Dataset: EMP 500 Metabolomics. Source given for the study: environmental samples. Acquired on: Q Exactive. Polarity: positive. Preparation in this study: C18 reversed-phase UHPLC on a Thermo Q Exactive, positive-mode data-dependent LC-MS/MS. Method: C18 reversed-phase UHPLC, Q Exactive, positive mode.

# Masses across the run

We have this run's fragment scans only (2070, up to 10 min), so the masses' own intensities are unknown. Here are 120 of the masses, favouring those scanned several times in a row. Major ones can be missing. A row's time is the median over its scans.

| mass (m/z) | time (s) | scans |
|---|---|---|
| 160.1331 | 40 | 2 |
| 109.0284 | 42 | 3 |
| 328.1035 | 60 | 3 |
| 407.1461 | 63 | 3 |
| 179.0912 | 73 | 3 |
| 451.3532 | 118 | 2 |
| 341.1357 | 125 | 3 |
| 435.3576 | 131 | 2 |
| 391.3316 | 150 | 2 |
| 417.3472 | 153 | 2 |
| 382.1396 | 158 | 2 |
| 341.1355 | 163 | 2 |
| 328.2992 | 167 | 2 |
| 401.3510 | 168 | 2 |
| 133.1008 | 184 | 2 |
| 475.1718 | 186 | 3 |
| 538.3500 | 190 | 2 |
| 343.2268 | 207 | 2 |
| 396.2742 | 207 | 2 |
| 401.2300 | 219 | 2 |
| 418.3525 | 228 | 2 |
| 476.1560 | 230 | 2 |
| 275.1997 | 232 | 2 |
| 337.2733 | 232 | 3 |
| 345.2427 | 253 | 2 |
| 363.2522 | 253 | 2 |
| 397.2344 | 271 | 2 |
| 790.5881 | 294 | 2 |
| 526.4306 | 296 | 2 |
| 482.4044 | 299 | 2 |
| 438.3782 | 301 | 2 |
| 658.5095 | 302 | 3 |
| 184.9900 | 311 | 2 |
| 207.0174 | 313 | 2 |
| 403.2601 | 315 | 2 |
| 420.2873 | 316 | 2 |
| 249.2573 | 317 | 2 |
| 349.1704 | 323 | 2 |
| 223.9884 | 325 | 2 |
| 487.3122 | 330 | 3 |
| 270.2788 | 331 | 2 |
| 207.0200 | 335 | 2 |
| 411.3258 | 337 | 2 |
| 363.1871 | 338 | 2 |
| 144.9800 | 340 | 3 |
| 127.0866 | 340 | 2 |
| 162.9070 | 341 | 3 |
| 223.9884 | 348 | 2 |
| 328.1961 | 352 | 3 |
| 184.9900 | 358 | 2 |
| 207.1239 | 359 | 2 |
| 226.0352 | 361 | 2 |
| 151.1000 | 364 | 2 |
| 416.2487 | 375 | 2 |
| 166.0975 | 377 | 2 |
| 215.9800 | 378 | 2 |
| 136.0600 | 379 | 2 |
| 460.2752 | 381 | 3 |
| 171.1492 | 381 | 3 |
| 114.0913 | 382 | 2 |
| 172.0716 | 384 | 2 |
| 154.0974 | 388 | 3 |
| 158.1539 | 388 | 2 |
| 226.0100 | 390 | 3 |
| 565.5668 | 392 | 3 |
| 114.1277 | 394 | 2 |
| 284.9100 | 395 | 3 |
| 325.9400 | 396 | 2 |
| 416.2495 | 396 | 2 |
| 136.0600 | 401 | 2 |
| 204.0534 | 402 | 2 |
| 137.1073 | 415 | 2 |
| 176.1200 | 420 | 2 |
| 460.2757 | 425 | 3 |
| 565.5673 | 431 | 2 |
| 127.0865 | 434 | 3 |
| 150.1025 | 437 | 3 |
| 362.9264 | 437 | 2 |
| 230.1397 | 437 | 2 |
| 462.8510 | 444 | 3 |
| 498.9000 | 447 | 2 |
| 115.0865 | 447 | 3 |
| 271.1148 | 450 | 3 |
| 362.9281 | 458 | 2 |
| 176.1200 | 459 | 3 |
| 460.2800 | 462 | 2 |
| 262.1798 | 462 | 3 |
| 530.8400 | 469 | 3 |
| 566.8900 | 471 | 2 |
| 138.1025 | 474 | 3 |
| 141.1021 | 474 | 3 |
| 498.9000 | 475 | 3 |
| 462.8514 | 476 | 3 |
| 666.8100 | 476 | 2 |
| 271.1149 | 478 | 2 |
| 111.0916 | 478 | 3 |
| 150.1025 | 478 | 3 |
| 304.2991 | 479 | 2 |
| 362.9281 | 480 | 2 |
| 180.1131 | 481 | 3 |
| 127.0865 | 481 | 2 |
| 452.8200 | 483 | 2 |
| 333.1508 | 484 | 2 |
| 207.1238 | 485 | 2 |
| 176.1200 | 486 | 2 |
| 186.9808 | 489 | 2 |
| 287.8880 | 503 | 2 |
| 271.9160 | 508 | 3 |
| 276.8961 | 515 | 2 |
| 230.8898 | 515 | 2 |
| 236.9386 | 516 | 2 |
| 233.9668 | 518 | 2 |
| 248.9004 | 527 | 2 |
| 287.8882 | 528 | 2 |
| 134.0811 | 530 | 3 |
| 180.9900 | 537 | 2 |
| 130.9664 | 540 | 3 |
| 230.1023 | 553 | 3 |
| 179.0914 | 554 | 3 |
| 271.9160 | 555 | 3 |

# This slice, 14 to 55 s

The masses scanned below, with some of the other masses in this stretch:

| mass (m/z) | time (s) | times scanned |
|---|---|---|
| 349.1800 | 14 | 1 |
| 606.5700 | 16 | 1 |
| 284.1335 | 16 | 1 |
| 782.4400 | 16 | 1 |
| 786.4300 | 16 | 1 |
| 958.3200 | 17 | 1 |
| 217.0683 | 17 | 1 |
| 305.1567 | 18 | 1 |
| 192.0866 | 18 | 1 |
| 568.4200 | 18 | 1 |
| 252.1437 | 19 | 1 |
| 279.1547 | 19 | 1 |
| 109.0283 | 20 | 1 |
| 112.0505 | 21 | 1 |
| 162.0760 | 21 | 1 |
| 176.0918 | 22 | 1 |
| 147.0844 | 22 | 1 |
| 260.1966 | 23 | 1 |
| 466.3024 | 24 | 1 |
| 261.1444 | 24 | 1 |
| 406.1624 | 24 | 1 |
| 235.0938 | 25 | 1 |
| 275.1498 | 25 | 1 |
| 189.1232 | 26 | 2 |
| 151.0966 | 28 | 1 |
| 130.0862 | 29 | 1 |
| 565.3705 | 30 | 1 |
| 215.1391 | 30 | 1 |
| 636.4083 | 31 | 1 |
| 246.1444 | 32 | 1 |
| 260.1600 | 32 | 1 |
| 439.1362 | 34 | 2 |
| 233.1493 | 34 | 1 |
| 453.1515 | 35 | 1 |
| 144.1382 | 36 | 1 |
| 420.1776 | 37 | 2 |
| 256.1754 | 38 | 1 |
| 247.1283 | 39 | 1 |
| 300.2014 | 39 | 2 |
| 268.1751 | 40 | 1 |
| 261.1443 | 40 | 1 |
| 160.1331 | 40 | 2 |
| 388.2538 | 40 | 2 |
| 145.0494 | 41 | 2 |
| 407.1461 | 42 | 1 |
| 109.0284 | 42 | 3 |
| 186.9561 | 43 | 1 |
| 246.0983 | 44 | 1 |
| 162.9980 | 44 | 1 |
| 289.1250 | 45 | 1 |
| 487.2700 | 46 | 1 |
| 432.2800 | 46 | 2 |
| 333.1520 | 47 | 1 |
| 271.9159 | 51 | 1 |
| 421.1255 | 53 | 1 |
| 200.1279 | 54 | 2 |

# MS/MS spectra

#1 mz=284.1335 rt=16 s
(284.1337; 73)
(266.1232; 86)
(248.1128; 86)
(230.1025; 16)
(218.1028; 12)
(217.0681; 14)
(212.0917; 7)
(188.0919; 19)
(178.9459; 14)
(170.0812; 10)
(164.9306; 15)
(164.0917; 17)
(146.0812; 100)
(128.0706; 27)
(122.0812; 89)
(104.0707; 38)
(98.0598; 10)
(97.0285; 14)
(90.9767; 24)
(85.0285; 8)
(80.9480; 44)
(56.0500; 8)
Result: Level 3: C10H21NO8 | [M+H]+ | O=CC(NCC(O)C(O)CO)C(O)C(O)C(O)CO or isomer.
Annotated peaks:
284.1337 C10H22NO8+ precursor
266.1232 C10H20NO7+ (loss of H2O)
248.1128 C10H18NO6+ (loss of 2 H2O)
230.1025 C10H16NO5+ (loss of 3 H2O)
218.1028 C9H16NO5+
212.0917 C10H14NO4+
188.0919 C8H14NO4+
170.0812 C8H12NO3+
164.0917 C6H14NO4+
146.0812 C6H12NO3+
128.0706 C6H10NO2+
122.0812 C4H12NO3+
104.0707 C4H10NO2+
98.0598 C5H8NO+
97.0285 C5H5O2+
85.0285 C4H5O2+

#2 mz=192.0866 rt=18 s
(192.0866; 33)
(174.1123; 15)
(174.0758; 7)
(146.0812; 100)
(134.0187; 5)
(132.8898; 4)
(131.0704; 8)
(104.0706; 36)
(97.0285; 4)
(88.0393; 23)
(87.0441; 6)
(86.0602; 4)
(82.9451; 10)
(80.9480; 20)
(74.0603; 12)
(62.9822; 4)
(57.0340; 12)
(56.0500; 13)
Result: Ion C7H14NO5+, likely [M+H]+ of C7H13NO5; structure open. (p = 0.92). Likely class: Carboxylic acids and derivatives.
Annotated peaks:
192.0866 C7H14NO5+ precursor
174.0758 C7H12NO4+ (loss of H2O)
146.0812 C6H12NO3+ (loss of CH2O2)
131.0704 C6H11O3+ (loss of CH3NO2)
104.0706 C4H10NO2+ (loss of C3H4O3)
97.0285 C5H5O2+
88.0393 C3H6NO2+
87.0441 C4H7O2+
86.0602 C4H8NO+
74.0603 C3H8NO+
57.0340 C3H5O+
56.0500 C3H6N+
Possible structures for C7H13NO5 [M+H]+ (probability):
CC1(C(=O)O)NC(CO)(CO)CO1 (0.34)
none of these (0.66)

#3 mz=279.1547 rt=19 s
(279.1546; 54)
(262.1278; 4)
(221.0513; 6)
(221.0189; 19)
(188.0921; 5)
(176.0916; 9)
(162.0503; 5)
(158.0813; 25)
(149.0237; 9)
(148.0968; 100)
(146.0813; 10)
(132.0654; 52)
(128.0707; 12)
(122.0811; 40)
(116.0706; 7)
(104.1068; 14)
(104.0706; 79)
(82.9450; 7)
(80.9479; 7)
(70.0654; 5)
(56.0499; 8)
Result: Composition C11H23N2O6+; not identified further. (p = 0.98).
Annotated peaks:
279.1546 C11H23N2O6+ precursor
262.1278 C11H20NO6+ (loss of NH3)
188.0921 C8H14NO4+ (loss of C3H9NO2)
176.0916 C7H14NO4+
158.0813 C7H12NO3+
149.0237 C8H5O3+
148.0968 C6H14NO3+
146.0813 C6H12NO3+
132.0654 C5H10NO3+
128.0707 C6H10NO2+
122.0811 C4H12NO3+
116.0706 C5H10NO2+
104.1068 C5H14NO+
104.0706 C4H10NO2+
70.0654 C4H8N+
56.0499 C3H6N+

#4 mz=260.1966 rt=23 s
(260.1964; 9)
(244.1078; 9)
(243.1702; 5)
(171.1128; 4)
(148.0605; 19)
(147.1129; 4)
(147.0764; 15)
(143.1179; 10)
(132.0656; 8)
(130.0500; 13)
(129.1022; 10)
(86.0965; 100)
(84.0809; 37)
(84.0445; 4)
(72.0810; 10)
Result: Ion C12H26N3O3+, likely [M+H]+ of C12H25N3O3; structure open. (p = 0.97). Likely class: Carboxylic acids and derivatives.
Annotated peaks:
260.1964 C12H26N3O3+ precursor
243.1702 C12H23N2O3+ (loss of NH3)
171.1128 C8H15N2O2+ (loss of C4H11NO)
147.1129 C6H15N2O2+
147.0764 C5H11N2O3+
143.1179 C7H15N2O+
132.0656 C5H10NO3+
130.0500 C5H8NO3+
129.1022 C6H13N2O+
86.0965 C5H12N+
84.0809 C5H10N+
84.0445 C4H6NO+
72.0810 C4H10N+
Possible structures for C12H25N3O3 [M+H]+ (probability):
isoleucyl-lysine, CCC(C)C(N)C(=O)NC(CCCCN)C(=O)O (0.17)
leucyllysine, CC(C)CC(N)C(=O)NC(CCCCN)C(=O)O (0.10)
H-Lys-Leu-OH, CC(C)CC(NC(=O)C(N)CCCCN)C(=O)O (0.04)
Lysyl-Isoleucine, CCC(C)C(NC(=O)C(N)CCCCN)C(=O)O (0.04)
none of these (0.65)

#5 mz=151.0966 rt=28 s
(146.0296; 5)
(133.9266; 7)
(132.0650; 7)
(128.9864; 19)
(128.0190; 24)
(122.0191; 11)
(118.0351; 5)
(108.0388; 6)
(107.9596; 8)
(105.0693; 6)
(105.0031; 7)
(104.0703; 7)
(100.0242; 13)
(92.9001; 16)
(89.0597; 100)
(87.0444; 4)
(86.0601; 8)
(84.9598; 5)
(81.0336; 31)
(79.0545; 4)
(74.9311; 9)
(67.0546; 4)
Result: Ion C6H15O4+, likely [M+H]+ of C6H14O4; structure open. (p = 0.94).
Annotated peaks:
89.0597 C4H9O2+ (loss of C2H6O2)
87.0444 C4H7O2+
81.0336 C5H5O+
79.0545 C6H7+
67.0546 C5H7+
Possible structures for C6H14O4 [M+H]+ (probability):
Triethylene glycol, OCCOCCOCCO (0.54)
none of these (0.46)

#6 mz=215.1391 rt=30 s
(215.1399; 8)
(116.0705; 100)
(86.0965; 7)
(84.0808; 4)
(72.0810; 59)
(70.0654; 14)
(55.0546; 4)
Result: Neutral formula C10H18N2O3 ([M+H]+); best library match Valylproline, SMILES CC(C)C(N)C(=O)N1CCCC1C(=O)O. (Organic acids and derivatives > Carboxylic acids and derivatives).
Annotated peaks:
215.1399 C10H19N2O3+ precursor
116.0705 C5H10NO2+ (loss of C5H9NO)
86.0965 C5H12N+
84.0808 C5H10N+
72.0810 C4H10N+ valine immonium
70.0654 C4H8N+ pyrrolinium (proline/pyrrolidine immonium)
55.0546 C4H7+

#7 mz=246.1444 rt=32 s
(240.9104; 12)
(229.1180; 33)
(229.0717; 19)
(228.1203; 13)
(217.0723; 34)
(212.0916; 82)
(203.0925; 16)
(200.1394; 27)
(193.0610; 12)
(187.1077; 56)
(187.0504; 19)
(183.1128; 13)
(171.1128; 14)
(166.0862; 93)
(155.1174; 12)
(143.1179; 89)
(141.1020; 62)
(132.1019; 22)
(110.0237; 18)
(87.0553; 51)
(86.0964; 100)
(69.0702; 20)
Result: Ion C10H20N3O4+, likely [M+H]+ of C10H19N3O4; structure open. (p = 0.96). Likely class: Carboxylic acids and derivatives.
Annotated peaks:
229.1180 C10H17N2O4+ (loss of NH3)
200.1394 C9H18N3O2+ (loss of CH2O2)
187.1077 C8H15N2O3+ (loss of C2H5NO)
183.1128 C9H15N2O2+ (loss of CH5NO2)
171.1128 C8H15N2O2+ (loss of C2H5NO2)
166.0862 C9H12NO2+
155.1174 C8H15N2O+ (loss of C2H5NO3)
143.1179 C7H15N2O+
141.1020 C7H13N2O+
132.1019 C6H14NO2+
110.0237 C5H4NO2+
87.0553 C3H7N2O+
86.0964 C5H12N+
69.0702 C5H9+

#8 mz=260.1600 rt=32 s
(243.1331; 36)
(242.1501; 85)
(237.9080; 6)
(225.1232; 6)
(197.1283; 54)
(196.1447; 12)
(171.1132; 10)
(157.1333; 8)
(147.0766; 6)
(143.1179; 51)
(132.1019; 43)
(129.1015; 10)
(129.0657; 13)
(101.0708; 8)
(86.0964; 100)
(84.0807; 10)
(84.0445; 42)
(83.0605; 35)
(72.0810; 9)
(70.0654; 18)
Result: Ion C11H22N3O4+, likely [M+H]+ of C11H21N3O4; structure open. (p = 0.97). Likely class: Carboxylic acids and derivatives.
Annotated peaks:
243.1331 C11H19N2O4+ (loss of NH3)
242.1501 C11H20N3O3+ (loss of H2O)
225.1232 C11H17N2O3+ (loss of H2O + NH3)
197.1283 C10H17N2O2+ (loss of CH5NO2)
196.1447 C10H18N3O+ (loss of CH2O2 + H2O)
171.1132 C8H15N2O2+ (loss of C3H7NO2)
157.1333 C8H17N2O+
147.0766 C5H11N2O3+
143.1179 C7H15N2O+
132.1019 C6H14NO2+
129.1015 C6H13N2O+
129.0657 C5H9N2O2+
101.0708 C4H9N2O+
86.0964 C5H12N+
84.0807 C5H10N+
84.0445 C4H6NO+
83.0605 C4H7N2+
72.0810 C4H10N+
70.0654 C4H8N+
Possible structures for C11H21N3O4 [M+H]+ (probability):
Gln-Ile, CCC(C)C(NC(=O)C(N)CCC(N)=O)C(=O)O (0.10)
Gln-Leu, CC(C)CC(NC(=O)C(N)CCC(N)=O)C(=O)O (0.06)
none of these (0.84)

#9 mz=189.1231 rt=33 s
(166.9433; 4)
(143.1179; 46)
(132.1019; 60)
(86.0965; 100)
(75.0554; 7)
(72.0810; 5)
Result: Ion C8H17N2O3+, likely [M+H]+ of C8H16N2O3; structure open. (p = 0.97). Likely class: Carboxylic acids and derivatives.
Annotated peaks:
143.1179 C7H15N2O+ (loss of CH2O2)
132.1019 C6H14NO2+ (loss of C2H3NO)
86.0965 C5H12N+
75.0554 C2H7N2O+
72.0810 C4H10N+
Possible structures for C8H16N2O3 [M+H]+ (probability):
Gly-Ile, CCC(C)C(NC(=O)CN)C(=O)O (0.08)
Gly-Leu, CC(C)CC(NC(=O)CN)C(=O)O (0.08)
none of these (0.84)

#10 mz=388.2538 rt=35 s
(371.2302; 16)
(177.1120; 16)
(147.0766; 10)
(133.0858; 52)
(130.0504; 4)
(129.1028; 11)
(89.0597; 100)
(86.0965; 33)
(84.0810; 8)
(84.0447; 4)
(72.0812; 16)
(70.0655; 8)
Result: Composition C16H38NO9+; not identified further. (p = 0.99). Likely class: Organooxygen compounds.
Annotated peaks:
177.1120 C8H17O4+
133.0858 C6H13O3+
89.0597 C4H9O2+

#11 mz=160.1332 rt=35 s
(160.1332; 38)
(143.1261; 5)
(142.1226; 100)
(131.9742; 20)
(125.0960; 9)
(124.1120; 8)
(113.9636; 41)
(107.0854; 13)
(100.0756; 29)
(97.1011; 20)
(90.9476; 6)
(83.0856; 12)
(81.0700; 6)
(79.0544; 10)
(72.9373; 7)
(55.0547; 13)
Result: Composition C8H18NO2+; not identified further. (p = 1.00). Likely class: Fatty Acyls.
Annotated peaks:
160.1332 C8H18NO2+ precursor
142.1226 C8H16NO+ (loss of H2O)
125.0960 C8H13O+ (loss of H2O + NH3)
124.1120 C8H14N+ (loss of 2 H2O)
107.0854 C8H11+ (loss of 2 H2O + NH3)
100.0756 C5H10NO+ (loss of C3H8O)
97.1011 C7H13+ (loss of CH5NO2)
83.0856 C6H11+ (loss of C2H7NO2)
81.0700 C6H9+
79.0544 C6H7+
55.0547 C4H7+

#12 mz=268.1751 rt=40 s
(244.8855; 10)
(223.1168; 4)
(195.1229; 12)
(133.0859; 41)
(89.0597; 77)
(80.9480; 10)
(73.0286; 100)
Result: Ion C11H26NO6+, likely [M+NH4]+ of C11H22O6; structure open. (p = 0.97).
Annotated peaks:
223.1168 C9H19O6+ (loss of C2H7N)
195.1229 C8H19O5+ (loss of C3H7NO)
133.0859 C6H13O3+
89.0597 C4H9O2+
73.0286 C3H5O2+
Possible structures for C11H22O6 [M+NH4]+ (probability):
CCOCCOCCOCCOCCOC=O (in silico) (0.10)
3-[2-[2-[2-(2-hydroxyethoxy)ethoxy]ethoxy]ethoxy]propanal, O=CCCOCCOCCOCCOCCO (0.09)
2-[2-[2-[2-(oxiran-2-ylmethoxy)ethoxy]ethoxy]ethoxy]ethanol, OCCOCCOCCOCCOCC1CO1 (0.04)
none of these (0.77)

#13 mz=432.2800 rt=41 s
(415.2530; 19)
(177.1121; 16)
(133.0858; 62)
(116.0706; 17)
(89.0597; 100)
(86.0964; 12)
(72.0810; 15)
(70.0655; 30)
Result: Composition C18H42NO10+; not identified further. (p = 1.00). Likely class: Organooxygen compounds.
Annotated peaks:
415.2530 C18H39O10+ (loss of NH3)
177.1121 C8H17O4+
133.0858 C6H13O3+
89.0597 C4H9O2+

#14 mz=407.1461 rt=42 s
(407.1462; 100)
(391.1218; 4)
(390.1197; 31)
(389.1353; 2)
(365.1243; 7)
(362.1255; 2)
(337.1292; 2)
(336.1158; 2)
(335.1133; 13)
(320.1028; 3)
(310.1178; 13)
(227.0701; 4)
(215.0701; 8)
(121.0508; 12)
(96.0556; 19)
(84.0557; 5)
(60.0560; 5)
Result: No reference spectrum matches. Formula candidates: C20H19N6O4+ 0.65. Top candidate: [M+H]+ of C20H18N6O4. Assuming C20H19N6O4+: assigned product ions: 390.1197 C20H16N5O4+, 389.1353 C20H17N6O3+, 365.1243 C19H17N4O4+, 362.1255 C19H16N5O3+, 337.1292 C18H17N4O3+, 335.1133 C18H15N4O3+, 320.1028 C18H14N3O3+, 310.1178 C17H16N3O3+, 227.0701 C14H11O3+, 215.0701 C13H11O3+, 121.0508 C5H5N4+, 96.0556 C4H6N3+, 84.0557 C3H6N3+. Precursor loses NH3 to 390.1197.

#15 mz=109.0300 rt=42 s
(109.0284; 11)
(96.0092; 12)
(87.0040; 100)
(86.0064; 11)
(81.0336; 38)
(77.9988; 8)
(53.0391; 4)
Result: Ion C6H5O2+, likely [M+H]+ of C6H4O2; structure open. Much of the strong signal is not assigned to this ion.

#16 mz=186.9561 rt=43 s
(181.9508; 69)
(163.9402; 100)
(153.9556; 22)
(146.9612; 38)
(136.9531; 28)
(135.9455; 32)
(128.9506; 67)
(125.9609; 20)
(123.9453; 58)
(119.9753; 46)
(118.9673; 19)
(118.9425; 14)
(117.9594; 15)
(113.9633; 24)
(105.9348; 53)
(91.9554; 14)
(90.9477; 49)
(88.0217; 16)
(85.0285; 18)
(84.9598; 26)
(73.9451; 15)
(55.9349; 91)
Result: Reads as inorganic or metal-containing ion. (p = 0.80)

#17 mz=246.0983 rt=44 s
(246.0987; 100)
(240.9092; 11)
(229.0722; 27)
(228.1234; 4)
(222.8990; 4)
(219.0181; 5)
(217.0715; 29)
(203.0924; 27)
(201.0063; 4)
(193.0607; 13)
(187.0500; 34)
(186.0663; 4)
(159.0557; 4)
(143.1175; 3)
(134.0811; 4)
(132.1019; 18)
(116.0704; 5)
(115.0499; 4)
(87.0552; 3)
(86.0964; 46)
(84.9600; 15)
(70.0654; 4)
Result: Ion C11H12N5O2+, likely [M+H]+ of C11H11N5O2; structure open. (p = 0.95).
Annotated peaks:
246.0987 C11H12N5O2+ precursor
229.0722 C11H9N4O2+ (loss of NH3)
217.0715 C10H9N4O2+ (loss of CH3N)
203.0924 C10H11N4O+ (loss of HNCO)
187.0500 C10H7N2O2+ (loss of CH5N3)
186.0663 C10H8N3O+ (loss of CH4N2O)
159.0557 C9H7N2O+ (loss of C2H5N3O)
115.0499 C4H7N2O2+
87.0552 C3H7N2O+
70.0654 C4H8N+
Possible structures for C11H11N5O2 [M+H]+ (probability):
N=C1NC(=O)C(=C2CCNC(=O)c3[nH]ccc32)N1 (0.21)
none of these (0.79)

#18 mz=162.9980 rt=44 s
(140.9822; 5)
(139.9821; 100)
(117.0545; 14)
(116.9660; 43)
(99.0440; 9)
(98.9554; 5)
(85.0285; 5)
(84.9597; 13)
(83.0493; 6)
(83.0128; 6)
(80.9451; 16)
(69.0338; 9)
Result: Reads as inorganic or metal-containing ion. A better scan would help confirm this. (p = 0.78)

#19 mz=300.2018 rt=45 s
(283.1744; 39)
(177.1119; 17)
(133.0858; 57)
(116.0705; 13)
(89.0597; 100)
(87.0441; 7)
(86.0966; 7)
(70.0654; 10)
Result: Best structure, with high confidence: Hexaethylene glycol, OCCOCCOCCOCCOCCOCCO (C12H26O7, [M+NH4]+). (p = 0.92). Likely class: Organooxygen compounds.
Annotated peaks:
283.1744 C12H27O7+ (loss of NH3)
133.0858 C6H13O3+
89.0597 C4H9O2+
87.0441 C4H7O2+
Possible structures for C12H26O7 [M+NH4]+ (probability):
Hexaethylene glycol, OCCOCCOCCOCCOCCOCCO (0.92)
none of these (0.08)

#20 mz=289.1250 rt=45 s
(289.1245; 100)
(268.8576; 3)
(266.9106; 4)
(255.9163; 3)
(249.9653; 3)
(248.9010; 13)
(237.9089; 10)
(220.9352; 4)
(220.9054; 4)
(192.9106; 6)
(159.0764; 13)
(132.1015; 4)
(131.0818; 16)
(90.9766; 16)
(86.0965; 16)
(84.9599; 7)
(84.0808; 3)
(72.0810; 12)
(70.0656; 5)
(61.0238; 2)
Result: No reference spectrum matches. Formula: undetermined. Low-mass fragments fit 86.0965 C5H12N+, 84.0808 C5H10N+, 72.0810 C4H10N+, 70.0656 C4H8N+.

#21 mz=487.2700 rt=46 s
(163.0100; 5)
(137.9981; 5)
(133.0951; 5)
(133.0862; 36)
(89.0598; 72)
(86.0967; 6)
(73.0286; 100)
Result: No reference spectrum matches. Formula: undetermined. Low-mass fragments fit 133.0862 C6H13O3+, 89.0598 C4H9O2+, 86.0967 C5H12N+, 73.0286 C3H5O2+.

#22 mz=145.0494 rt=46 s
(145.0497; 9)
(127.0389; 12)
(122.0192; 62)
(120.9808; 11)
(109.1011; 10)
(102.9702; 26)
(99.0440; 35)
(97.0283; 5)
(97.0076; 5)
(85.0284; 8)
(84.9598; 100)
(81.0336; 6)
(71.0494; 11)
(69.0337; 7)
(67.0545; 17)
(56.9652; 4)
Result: Ion formula probably C6H9O4+. Much of the strong signal is not assigned to this ion.

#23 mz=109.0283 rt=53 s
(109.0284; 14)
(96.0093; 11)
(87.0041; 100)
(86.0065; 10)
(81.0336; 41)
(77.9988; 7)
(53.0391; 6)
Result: Composition C6H5O2+; not identified further. Much of the strong signal is not assigned to this ion.

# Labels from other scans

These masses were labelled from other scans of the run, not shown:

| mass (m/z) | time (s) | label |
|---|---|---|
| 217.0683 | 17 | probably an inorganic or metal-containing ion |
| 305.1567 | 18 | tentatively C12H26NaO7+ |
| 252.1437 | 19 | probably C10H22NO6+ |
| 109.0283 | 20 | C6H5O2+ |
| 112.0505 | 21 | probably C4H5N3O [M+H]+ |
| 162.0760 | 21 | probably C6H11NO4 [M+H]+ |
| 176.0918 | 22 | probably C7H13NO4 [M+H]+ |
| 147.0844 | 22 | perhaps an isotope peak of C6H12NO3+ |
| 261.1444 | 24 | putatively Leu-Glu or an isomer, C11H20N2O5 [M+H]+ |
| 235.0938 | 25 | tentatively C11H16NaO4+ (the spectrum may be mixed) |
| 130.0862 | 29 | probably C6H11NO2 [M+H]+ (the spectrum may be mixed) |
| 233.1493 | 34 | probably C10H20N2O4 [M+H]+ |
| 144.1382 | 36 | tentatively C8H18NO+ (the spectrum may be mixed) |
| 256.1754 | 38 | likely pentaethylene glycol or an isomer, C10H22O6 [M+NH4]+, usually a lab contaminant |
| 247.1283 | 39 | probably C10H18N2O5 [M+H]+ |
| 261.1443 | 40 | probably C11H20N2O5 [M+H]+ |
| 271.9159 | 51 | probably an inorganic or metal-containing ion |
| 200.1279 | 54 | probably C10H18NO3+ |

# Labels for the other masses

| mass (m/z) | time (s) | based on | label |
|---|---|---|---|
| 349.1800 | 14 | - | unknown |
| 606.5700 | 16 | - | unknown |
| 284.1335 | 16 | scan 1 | tentatively O=CC(NCC(O)C(O)CO)C(O)C(O)C(O)CO or an isomer, C10H21NO8 [M+H]+ |
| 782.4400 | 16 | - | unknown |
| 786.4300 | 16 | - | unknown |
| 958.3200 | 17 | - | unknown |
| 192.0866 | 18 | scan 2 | probably C7H13NO5 [M+H]+ |
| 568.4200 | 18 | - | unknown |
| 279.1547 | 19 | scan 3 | C11H23N2O6+ |
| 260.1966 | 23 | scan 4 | probably C12H25N3O3 [M+H]+ |
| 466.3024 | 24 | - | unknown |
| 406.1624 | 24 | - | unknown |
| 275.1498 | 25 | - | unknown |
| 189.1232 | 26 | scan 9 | probably C8H16N2O3 [M+H]+ |
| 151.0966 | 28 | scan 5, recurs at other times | probably C6H14O4 [M+H]+ (perhaps background, or a peak's tail) |
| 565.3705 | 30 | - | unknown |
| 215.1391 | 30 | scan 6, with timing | putatively Valylproline, C10H18N2O3 [M+H]+, though it may just be [M+H-H2O]+ of the molecule that gives 233.1493 (C10H20N2O4) |
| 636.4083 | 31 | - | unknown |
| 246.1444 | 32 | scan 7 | probably C10H19N3O4 [M+H]+ |
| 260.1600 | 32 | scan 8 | probably C11H21N3O4 [M+H]+ |
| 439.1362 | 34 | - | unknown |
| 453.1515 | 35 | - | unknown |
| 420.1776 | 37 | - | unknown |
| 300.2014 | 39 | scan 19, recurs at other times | Hexaethylene glycol, C12H26O7 [M+NH4]+, usually a lab contaminant (perhaps background, or a peak's tail) |
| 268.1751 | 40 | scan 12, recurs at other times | probably C11H22O6 [M+NH4]+ (perhaps background, or a peak's tail) |
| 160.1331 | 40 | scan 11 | C8H18NO2+ |
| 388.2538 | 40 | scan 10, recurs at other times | C16H38NO9+ (perhaps background, or a peak's tail) |
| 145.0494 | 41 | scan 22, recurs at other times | tentatively C6H9O4+ (the spectrum may be mixed) (perhaps background, or a peak's tail) |
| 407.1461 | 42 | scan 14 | unknown |
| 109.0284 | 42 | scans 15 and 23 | probably C6H4O2 [M+H]+ (the spectrum may be mixed) |
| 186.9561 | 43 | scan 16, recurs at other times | probably an inorganic or metal-containing ion (perhaps background, or a peak's tail) |
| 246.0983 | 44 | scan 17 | probably C11H11N5O2 [M+H]+ |
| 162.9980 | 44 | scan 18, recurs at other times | probably an inorganic or metal-containing ion (perhaps background, or a peak's tail) |
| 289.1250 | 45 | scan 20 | unknown |
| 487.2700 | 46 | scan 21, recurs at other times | unknown (perhaps background, or a peak's tail) |
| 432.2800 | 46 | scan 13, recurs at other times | C18H42NO10+ (perhaps background, or a peak's tail) |
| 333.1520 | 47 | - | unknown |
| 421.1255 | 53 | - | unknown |